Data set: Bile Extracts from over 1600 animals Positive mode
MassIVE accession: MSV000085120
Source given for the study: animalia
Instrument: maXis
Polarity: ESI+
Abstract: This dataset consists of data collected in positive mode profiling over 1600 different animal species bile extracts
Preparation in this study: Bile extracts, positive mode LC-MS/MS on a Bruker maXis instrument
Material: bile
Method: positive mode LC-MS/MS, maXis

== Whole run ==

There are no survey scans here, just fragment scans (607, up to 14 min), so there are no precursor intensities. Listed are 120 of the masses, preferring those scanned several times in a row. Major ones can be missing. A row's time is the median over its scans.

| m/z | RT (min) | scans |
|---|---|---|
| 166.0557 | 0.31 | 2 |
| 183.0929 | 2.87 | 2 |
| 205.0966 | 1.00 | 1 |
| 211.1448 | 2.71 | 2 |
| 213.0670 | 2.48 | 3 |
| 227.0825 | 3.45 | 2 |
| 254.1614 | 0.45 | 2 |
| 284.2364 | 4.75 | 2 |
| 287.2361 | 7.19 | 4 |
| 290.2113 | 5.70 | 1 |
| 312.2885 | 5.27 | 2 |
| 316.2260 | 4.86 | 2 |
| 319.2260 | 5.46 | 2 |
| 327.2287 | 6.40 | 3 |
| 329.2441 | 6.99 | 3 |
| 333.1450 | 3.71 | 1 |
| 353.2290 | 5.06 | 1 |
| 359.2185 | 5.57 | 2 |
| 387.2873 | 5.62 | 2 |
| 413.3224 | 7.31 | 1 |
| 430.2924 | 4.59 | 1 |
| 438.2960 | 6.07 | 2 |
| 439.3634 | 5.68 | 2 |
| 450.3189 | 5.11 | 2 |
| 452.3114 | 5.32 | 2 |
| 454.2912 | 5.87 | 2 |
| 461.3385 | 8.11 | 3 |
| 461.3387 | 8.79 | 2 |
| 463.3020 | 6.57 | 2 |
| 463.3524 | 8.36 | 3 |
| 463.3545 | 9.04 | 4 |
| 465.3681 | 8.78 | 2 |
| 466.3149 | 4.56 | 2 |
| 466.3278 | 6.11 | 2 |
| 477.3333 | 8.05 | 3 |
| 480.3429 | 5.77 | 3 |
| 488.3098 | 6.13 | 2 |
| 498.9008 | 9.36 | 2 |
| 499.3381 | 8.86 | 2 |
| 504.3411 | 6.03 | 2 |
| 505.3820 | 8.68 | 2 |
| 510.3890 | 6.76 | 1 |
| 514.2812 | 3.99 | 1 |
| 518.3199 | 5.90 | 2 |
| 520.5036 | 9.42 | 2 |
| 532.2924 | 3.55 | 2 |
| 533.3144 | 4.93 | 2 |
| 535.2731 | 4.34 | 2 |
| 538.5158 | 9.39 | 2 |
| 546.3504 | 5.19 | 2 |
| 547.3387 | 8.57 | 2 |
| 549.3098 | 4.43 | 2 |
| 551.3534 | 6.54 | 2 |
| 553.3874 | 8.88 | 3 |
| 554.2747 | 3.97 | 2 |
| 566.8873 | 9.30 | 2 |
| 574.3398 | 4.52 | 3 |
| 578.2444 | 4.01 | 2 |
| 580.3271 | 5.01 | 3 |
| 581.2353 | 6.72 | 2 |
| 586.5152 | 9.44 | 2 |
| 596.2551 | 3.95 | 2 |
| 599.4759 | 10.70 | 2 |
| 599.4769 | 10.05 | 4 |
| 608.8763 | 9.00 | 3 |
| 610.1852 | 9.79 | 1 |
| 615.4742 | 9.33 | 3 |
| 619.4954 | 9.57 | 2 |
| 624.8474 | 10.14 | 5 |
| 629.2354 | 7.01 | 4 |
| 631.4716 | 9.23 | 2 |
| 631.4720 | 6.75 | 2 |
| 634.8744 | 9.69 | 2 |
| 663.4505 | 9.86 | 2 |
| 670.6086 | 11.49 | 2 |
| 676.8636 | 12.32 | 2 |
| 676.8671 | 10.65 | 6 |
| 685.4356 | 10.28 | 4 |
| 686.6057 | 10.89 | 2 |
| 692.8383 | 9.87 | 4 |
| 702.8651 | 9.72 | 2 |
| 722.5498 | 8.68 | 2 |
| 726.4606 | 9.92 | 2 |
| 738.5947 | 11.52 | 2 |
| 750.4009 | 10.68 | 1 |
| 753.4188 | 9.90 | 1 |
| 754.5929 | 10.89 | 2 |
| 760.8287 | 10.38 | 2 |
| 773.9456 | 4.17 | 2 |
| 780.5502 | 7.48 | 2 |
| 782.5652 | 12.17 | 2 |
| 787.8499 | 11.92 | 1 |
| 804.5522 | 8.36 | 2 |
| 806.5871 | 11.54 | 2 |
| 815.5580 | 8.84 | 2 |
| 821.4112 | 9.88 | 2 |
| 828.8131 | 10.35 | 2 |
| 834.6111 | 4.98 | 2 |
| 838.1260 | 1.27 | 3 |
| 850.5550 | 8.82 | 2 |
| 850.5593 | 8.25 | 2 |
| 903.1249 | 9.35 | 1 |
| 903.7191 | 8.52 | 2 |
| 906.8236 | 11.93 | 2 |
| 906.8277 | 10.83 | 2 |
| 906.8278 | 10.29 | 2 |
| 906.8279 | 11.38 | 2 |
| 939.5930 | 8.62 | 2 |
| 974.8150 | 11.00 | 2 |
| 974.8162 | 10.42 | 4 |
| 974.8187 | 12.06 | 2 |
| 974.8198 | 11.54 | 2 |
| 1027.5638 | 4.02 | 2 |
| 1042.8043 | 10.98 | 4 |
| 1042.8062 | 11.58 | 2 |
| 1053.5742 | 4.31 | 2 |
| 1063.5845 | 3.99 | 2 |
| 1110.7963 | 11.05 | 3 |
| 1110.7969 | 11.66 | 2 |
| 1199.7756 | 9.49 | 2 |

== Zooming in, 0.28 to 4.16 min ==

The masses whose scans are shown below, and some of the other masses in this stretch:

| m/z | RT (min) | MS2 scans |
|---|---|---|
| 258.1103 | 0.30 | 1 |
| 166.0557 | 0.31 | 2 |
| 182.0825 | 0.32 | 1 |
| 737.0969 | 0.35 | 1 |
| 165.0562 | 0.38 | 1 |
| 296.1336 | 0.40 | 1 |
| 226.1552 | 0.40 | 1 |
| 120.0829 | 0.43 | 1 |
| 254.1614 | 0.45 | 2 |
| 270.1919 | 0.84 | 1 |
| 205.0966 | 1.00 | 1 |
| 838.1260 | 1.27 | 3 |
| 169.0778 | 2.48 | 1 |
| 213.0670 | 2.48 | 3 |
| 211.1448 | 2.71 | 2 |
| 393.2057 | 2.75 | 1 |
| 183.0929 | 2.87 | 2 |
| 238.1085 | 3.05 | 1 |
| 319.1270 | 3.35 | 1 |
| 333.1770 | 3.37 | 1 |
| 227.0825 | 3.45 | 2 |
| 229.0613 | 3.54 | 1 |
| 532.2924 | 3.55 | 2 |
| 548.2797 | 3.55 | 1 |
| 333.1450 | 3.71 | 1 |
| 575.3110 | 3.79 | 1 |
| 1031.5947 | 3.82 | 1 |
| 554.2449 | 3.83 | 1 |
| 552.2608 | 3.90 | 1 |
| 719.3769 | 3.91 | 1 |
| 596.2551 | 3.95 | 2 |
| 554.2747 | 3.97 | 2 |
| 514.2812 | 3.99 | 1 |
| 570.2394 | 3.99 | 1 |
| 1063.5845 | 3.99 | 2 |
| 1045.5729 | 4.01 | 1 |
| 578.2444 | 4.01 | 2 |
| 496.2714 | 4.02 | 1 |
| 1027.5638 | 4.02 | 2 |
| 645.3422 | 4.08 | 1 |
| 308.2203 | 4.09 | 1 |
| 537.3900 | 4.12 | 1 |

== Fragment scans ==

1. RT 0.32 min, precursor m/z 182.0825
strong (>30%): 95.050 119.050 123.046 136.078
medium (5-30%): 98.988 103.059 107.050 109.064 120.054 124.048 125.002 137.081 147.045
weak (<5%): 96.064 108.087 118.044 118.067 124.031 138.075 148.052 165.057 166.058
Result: Precursor loses CH2O2 to 136.078, C2H5NO2 to 107.050.

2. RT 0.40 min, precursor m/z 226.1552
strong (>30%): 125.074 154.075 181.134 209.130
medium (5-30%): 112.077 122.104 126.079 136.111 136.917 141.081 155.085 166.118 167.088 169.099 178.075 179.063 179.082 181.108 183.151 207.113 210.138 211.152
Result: Composition C11H20N3O2+; not identified further. A better scan would help confirm this. Some main peaks are unassigned, so the spectrum may be mixed.

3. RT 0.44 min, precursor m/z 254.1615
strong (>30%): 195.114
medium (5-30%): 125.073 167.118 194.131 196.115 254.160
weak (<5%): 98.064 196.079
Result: [M+H]+ of C11H19N5O2; a weak lead is Verpacamide A, NC(N)=NCCCC1NC(=O)C2CCCN2C1=O or something close to it. (p = 0.58). Class: Carboxylic acids and derivatives.
Annotated peaks:
  167.118 C9H15N2O+ loss of C2H5N3O
  195.114 C10H15N2O2+ loss of CH5N3
  254.160 C11H20N5O2+ precursor

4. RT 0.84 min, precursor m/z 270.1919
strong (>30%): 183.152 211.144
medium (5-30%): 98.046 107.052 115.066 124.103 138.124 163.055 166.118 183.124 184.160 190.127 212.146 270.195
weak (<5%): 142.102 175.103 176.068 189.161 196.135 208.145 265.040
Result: Ion C12H24N5O2+, likely [M+H]+ of C12H23N5O2; structure open. (p = 0.74).
Chance of each structure for C12H23N5O2 [M+H]+:
  39% cyclo(L-Leu-Arg), CC(C)CC1NC(=O)C(CCCNC(=N)N)NC1=O
  6% CCC(C)C1NC(=O)C(CCCNC(=N)N)NC1=O (in silico)
  55% none of these
Annotated peaks:
  183.124 C8H15N4O+ loss of C4H9NO
  189.161 C9H21N2O2+ loss of C3H3N3
  208.145 C11H18N3O+ loss of CH6N2O
  211.144 C11H19N2O2+ loss of CH5N3
  270.195 C12H24N5O2+ precursor

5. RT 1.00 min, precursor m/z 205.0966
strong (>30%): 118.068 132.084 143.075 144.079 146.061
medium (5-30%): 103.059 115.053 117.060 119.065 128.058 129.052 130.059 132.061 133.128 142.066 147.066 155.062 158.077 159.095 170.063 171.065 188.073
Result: Composition C11H13N2O2+; not identified further. A better scan would help confirm this. Some main peaks are unassigned, so the spectrum may be mixed.

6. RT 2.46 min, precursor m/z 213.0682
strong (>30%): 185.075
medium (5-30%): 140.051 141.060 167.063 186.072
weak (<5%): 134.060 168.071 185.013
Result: Level 4: C9H12N2O2S | [M+H]+.
Annotated peaks:
  134.060 C8H8NO+ loss of CH5NOS
  167.063 C8H11N2S+ loss of CH2O2
  185.075 C8H13N2OS+ loss of CO

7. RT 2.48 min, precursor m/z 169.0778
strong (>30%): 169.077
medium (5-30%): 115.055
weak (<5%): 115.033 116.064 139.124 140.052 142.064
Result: Fragments with one fitting formula: 115.055 C9H7+.

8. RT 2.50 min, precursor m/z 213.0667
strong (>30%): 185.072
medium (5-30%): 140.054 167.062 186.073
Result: Tentative composition C12H9N2O2+. A better scan would help confirm this. (p = 0.75).
Chance of each structure for C12H8N2O2 [M+H]+:
  9% 9H-beta-carboline-3-carboxylic acid, O=C(O)c1cc2c3ccccc3nc-2c[nH]1
  3% 9H-pyrido[3,4-b]indole-3-carboxylic acid, O=C(O)c1cc2c(cn1)[nH]c1ccccc12
  88% none of these
Annotated peaks:
  185.072 C11H9N2O+ loss of CO

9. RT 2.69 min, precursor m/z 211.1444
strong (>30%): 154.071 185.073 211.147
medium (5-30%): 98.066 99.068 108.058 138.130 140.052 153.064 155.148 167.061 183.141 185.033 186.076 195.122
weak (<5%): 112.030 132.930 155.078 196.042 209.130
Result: Composition C11H19N2O2+; not identified further. A better scan would help confirm this. Some main peaks are unassigned, so the spectrum may be mixed.

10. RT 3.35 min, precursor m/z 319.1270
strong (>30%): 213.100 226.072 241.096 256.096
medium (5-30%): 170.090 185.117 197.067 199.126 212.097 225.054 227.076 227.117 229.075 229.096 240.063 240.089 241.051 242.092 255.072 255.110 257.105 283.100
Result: Tentative composition C16H19N2O5+. This ion alone may not settle the call. (p = 0.86).
Annotated peaks:
  197.067 C9H11NO4+•
  213.100 C10H15NO4+•
  225.054 C14H9O3+
  226.072 C10H12NO5+ loss of C6H7N
  227.117 C14H15N2O+ loss of C2H4O4
  229.075 C16H9N2+
  229.096 C13H13N2O2+ loss of C3H6O3
  240.089 C14H12N2O2+•
  241.051 C14H9O4+
  241.096 C14H13N2O2+ loss of C2H6O3
  242.092 C15H14O3+•
  255.110 C12H17NO5+•
  256.096 C15H14NO3+ loss of CH5NO2

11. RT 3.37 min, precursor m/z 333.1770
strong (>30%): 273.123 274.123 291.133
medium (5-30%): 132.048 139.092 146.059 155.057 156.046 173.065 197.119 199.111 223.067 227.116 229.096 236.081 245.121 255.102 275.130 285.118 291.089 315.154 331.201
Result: Tentative composition C16H26N2NaO4+.

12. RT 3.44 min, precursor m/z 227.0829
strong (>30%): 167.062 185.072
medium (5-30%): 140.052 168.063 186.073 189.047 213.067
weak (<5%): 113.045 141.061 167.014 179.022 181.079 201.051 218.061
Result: Tentative composition C13H11N2O2+. A better scan would help confirm this.

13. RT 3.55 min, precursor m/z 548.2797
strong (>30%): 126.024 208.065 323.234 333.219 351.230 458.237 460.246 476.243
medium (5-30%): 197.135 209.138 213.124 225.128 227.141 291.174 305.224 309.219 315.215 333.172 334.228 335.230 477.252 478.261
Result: Ranked ion formulas (unconfirmed): C26H47NO7PS+ 0.11.

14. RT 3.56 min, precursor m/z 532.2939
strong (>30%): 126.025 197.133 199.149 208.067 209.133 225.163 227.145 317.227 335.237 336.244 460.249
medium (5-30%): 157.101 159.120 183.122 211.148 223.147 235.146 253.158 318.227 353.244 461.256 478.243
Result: Ion C26H46NO8S+, likely [M+H]+ of C26H45NO8S; structure open. (p = 0.96). Class: Steroids and steroid derivatives.
Chance of each structure for C26H45NO8S [M+H]+:
  4% CC(CCC(=O)NCCS(=O)(=O)O)C1CCC2(O)C3C(O)CC4CC(O)CC(O)C4(C)C3CCC12C
  3% CC(CCC(=O)NCCS(=O)(=O)O)C1CCC2C3C(O)C(O)C4CC(O)CCC4(C)C3CC(O)C12C (in silico)
  3% CC(CCC(=O)NCCS(=O)(=O)O)C1CCC2C3C(O)CC4CC(O)CC(O)C4(C)C3CC(O)C12C (in silico)
  90% none of these
Annotated peaks:
  157.101 C12H13+
  159.120 C9H19S+
  197.133 C15H17+
  199.149 C15H19+
  209.133 C16H17+
  211.148 C16H19+
  223.147 C17H19+
  225.163 C17H21+
  227.145 C13H23OS+
  253.158 C18H21O+
  317.227 C24H29+
  335.237 C24H31O+
  336.244 C24H32O+•
  461.256 C23H41O7S+ loss of C3H5NO
  478.243 C22H40NO8S+ loss of C4H6

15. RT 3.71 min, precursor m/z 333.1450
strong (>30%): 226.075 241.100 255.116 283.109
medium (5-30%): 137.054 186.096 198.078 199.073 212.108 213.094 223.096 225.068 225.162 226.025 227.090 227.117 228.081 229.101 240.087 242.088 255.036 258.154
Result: Tentative composition C17H21N2O5+. This ion alone may not settle the call. (p = 0.54).
Annotated peaks:
  137.054 C3H9N2O4+
  198.078 C12H10N2O+•
  199.073 C8H11N2O4+
  212.108 C14H14NO+
  223.096 C12H15O4+
  226.075 C13H10N2O2+•
  227.090 C11H15O5+
  227.117 C14H15N2O+
  240.087 C11H14NO5+ loss of C6H7N
  242.088 C10H14N2O5+•
  283.109 C16H15N2O3+

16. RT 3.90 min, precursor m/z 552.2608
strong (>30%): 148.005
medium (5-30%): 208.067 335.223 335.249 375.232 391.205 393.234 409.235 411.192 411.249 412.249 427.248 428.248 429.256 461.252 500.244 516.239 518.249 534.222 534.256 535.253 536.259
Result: Tentative composition C26H43NNaO8S+. (p = 0.80). Class: Steroids and steroid derivatives.
Annotated peaks:
  411.249 C24H36NaO4+
  428.248 C22H38NO5S+
  429.256 C22H39NO5S+•

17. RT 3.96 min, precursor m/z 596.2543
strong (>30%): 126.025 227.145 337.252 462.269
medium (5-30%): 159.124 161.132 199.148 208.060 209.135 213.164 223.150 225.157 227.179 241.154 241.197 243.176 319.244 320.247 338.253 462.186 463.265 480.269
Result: [M+H]+ of C26H45NO10S2; a weak lead is 3-Sulfocholyltaurine, CC(CCC(=O)NCCS(=O)(=O)O)C1CCC2C3C(O)CC4CC(OS(=O)(=O)O)CCC4(C)C3CC(O)C12C or something close to it. (p = 0.52). Class: Steroids and steroid derivatives.
Chance of each structure for C26H45NO10S2 [M+H]+:
  40% 3-Sulfocholyltaurine, CC(CCC(=O)NCCS(=O)(=O)O)C1CCC2C3C(O)CC4CC(OS(=O)(=O)O)CCC4(C)C3CC(O)C12C
  13% CC(CCC(=O)NCCS(=O)(=O)O)C1CCC2C3C(OS(=O)(=O)O)CC4CC(O)CCC4(C)C3CC(O)C12C
  6% CC(CCC(=O)NCCS(=O)(=O)O)C1CCC2C3C(OS(=O)(=O)O)C(O)C4CC(O)CCC4(C)C3CCC12C
  41% none of these
Annotated peaks:
  161.132 C12H17+
  199.148 C15H19+
  208.060 C10H10NO4+
  209.135 C13H21S+
  213.164 C16H21+
  223.150 C14H23S+
  227.145 C13H23OS+
  227.179 C17H23+
  241.197 C15H29S+
  337.252 C24H33O+
  480.269 C26H40O8+•

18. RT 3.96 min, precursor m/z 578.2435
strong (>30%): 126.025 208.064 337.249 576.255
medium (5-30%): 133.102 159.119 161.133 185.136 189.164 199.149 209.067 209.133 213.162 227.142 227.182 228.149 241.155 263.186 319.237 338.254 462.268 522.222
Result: Appears at about the same time as scan 17, and the two masses fit one molecule, C26H45NO10S2, as [M+H]+ there and [M+H-H2O]+ here. The ion is then C26H44NO9S2+.
Chance of each structure for C26H43NO9S2 [M+H]+:
  14% CC(CCC(=O)NCCS(=O)(=O)O)C1CCC2C3CCC4CC(OS(=O)(=O)O)CCC4(C)C3CC(=O)C12C (in silico)
  86% none of these
Annotated peaks:
  133.102 C10H13+
  159.119 C9H19S+
  161.133 C12H17+
  185.136 C11H21S+
  189.164 C14H21+
  199.149 C15H19+
  208.064 C7H14NO4S+
  209.133 C16H17+
  213.162 C16H21+
  227.142 C16H19O+
  227.182 C14H27S+
  522.222 C23H40NO8S2+ loss of C3H4O

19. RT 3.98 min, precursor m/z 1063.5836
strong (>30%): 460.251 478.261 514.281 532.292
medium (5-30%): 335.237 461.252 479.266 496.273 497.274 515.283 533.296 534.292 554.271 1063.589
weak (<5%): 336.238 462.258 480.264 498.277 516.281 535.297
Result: Composition C52H91N2O16S2+; not identified further. (p = 0.94) Class: Steroids and steroid derivatives.

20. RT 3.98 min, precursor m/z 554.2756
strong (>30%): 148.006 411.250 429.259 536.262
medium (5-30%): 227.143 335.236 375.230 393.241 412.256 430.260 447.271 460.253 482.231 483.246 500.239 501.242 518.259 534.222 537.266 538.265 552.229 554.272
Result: Level 3: related to the [M+Na]+ ion of a known compound, CC(CCC(=O)NCCS(=O)(=O)O)C1C(O)CC2C3C(O)CC4CC(O)CCC4(C)C3CCC21C, with +O (+15.9949 Da). (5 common, 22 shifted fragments) That gives C26H45NO8S ([M+Na]+). The link is tentative.
Annotated peaks:
  148.006 C4H6NO3S+
  429.259 C24H38NaO5+
  536.262 C26H43NNaO7S+ loss of H2O
  554.272 C26H45NNaO8S+ precursor

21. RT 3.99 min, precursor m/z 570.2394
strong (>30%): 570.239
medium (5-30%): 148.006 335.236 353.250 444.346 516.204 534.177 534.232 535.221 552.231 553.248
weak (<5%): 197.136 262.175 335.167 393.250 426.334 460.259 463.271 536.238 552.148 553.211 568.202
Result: Precursor loses NH3 to 553.211, H2O to 552.231.

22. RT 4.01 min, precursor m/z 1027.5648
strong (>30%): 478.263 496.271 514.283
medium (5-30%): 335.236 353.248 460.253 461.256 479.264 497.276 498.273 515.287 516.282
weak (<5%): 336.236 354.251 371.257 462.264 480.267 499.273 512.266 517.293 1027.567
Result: Composition C52H87N2O14S2+; not identified further. (p = 0.99) Class: Steroids and steroid derivatives.

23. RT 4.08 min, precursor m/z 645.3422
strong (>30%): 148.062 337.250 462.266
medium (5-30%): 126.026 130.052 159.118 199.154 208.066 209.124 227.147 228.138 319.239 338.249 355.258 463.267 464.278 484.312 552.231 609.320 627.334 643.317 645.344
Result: Tentative composition C31H53N2O10S+. (p = 0.54). Class: Steroids and steroid derivatives.
Annotated peaks:
  130.052 C8H6N2+•
  148.062 C8H8N2O+•
  159.118 C12H15+
  208.066 C10H12N2OS+•
  227.147 C13H23OS+
  228.138 C15H18NO+
  355.258 C19H35N2O4+
  464.278 C29H38NO4+
  609.320 C31H49N2O8S+ loss of 2 H2O
  627.334 C31H51N2O9S+ loss of H2O
  645.344 C31H53N2O10S+ precursor

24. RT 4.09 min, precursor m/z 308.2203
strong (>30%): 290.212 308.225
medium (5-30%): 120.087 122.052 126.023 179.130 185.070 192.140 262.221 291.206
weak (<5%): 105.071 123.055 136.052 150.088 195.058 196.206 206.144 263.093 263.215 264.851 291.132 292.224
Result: Ion C18H30NO3+, likely [M+H]+ of C18H29NO3; structure open. (p = 0.80).
Chance of each structure for C18H29NO3 [M+H]+:
  40% O=C(O)CC1(CN2CC3(CCCCC3)CC2=O)CCCCC1
  60% none of these
Annotated peaks:
  105.071 C8H9+
  179.130 C11H17NO+•
  192.140 C12H18NO+
  196.206 C13H26N+
  290.212 C18H28NO2+ loss of H2O
  308.225 C18H30NO3+ precursor

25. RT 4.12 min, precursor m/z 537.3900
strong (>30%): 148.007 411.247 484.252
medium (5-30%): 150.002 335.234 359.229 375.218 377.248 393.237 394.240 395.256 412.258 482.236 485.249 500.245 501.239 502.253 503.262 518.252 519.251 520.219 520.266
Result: Tentative composition C30H53N2O6+. A better scan would help confirm this. Some main peaks are unassigned, so the spectrum may be mixed.

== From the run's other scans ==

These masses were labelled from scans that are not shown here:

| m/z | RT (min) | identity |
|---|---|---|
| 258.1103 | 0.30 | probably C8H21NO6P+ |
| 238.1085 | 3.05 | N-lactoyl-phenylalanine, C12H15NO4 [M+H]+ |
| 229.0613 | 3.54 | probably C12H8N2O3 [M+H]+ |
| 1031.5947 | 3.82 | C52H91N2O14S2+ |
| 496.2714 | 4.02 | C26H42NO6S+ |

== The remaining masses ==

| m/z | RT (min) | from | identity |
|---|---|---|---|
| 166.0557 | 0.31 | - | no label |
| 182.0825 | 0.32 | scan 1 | no label |
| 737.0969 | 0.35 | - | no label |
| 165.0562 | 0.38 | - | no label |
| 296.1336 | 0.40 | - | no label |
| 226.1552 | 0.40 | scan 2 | probably C11H20N3O2+ (the spectrum may be mixed) |
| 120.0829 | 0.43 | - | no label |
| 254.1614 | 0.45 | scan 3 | tentatively Verpacamide A or an isomer, C11H19N5O2 [M+H]+ |
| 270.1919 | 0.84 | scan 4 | probably C12H23N5O2 [M+H]+ |
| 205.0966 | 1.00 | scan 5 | probably C11H13N2O2+ (the spectrum may be mixed) |
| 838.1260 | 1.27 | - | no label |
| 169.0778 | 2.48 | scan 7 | no label |
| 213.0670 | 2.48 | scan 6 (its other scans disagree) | probably C9H12N2O2S [M+H]+ |
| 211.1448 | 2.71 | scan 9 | probably C11H19N2O2+ (the spectrum may be mixed) |
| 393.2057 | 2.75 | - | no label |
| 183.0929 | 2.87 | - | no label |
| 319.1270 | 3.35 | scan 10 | tentatively C16H19N2O5+ |
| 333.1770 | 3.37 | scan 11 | tentatively C16H26N2NaO4+ |
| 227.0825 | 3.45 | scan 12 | tentatively C13H11N2O2+ |
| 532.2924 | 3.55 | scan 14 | probably C26H45NO8S [M+H]+ |
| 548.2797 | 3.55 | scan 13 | no label |
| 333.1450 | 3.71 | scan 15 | tentatively C17H21N2O5+ |
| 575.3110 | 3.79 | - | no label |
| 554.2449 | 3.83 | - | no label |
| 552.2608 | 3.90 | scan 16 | tentatively C26H43NNaO8S+ |
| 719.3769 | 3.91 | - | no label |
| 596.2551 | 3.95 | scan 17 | tentatively 3-Sulfocholyltaurine or an isomer, C26H45NO10S2 [M+H]+ |
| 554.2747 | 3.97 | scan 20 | probably C26H45NO8S [M+Na]+ |
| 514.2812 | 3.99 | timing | probably [M+H-H2O]+ of the molecule that gives 554.2747 (C26H45NO8S) |
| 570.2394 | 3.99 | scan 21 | no label |
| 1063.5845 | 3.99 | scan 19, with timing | probably [2M+H]+ of the molecule that gives 554.2747 (C26H45NO8S) |
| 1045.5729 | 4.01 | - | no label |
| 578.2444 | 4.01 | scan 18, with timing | probably [M+H-H2O]+ of the molecule that gives 596.2551 (tentatively 3-Sulfocholyltaurine or an isomer) |
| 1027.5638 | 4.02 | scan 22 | C52H87N2O14S2+ |
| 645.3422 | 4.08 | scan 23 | tentatively C31H53N2O10S+ |
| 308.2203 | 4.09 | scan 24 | probably C18H29NO3 [M+H]+ |
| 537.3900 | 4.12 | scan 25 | tentatively C30H53N2O6+ (the spectrum may be mixed) |

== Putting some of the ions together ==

- At 3.95 min, 2 masses probably come from one molecule, tentatively 3-Sulfocholyltaurine or an isomer (C26H45NO10S2): 596.2551 [M+H]+ and 578.2444 [M+H-H2O]+.
- At 3.97 min, 3 masses probably come from one molecule, C26H45NO8S: 554.2747 [M+Na]+, 514.2812 [M+H-H2O]+ and 1063.5845 [2M+H]+.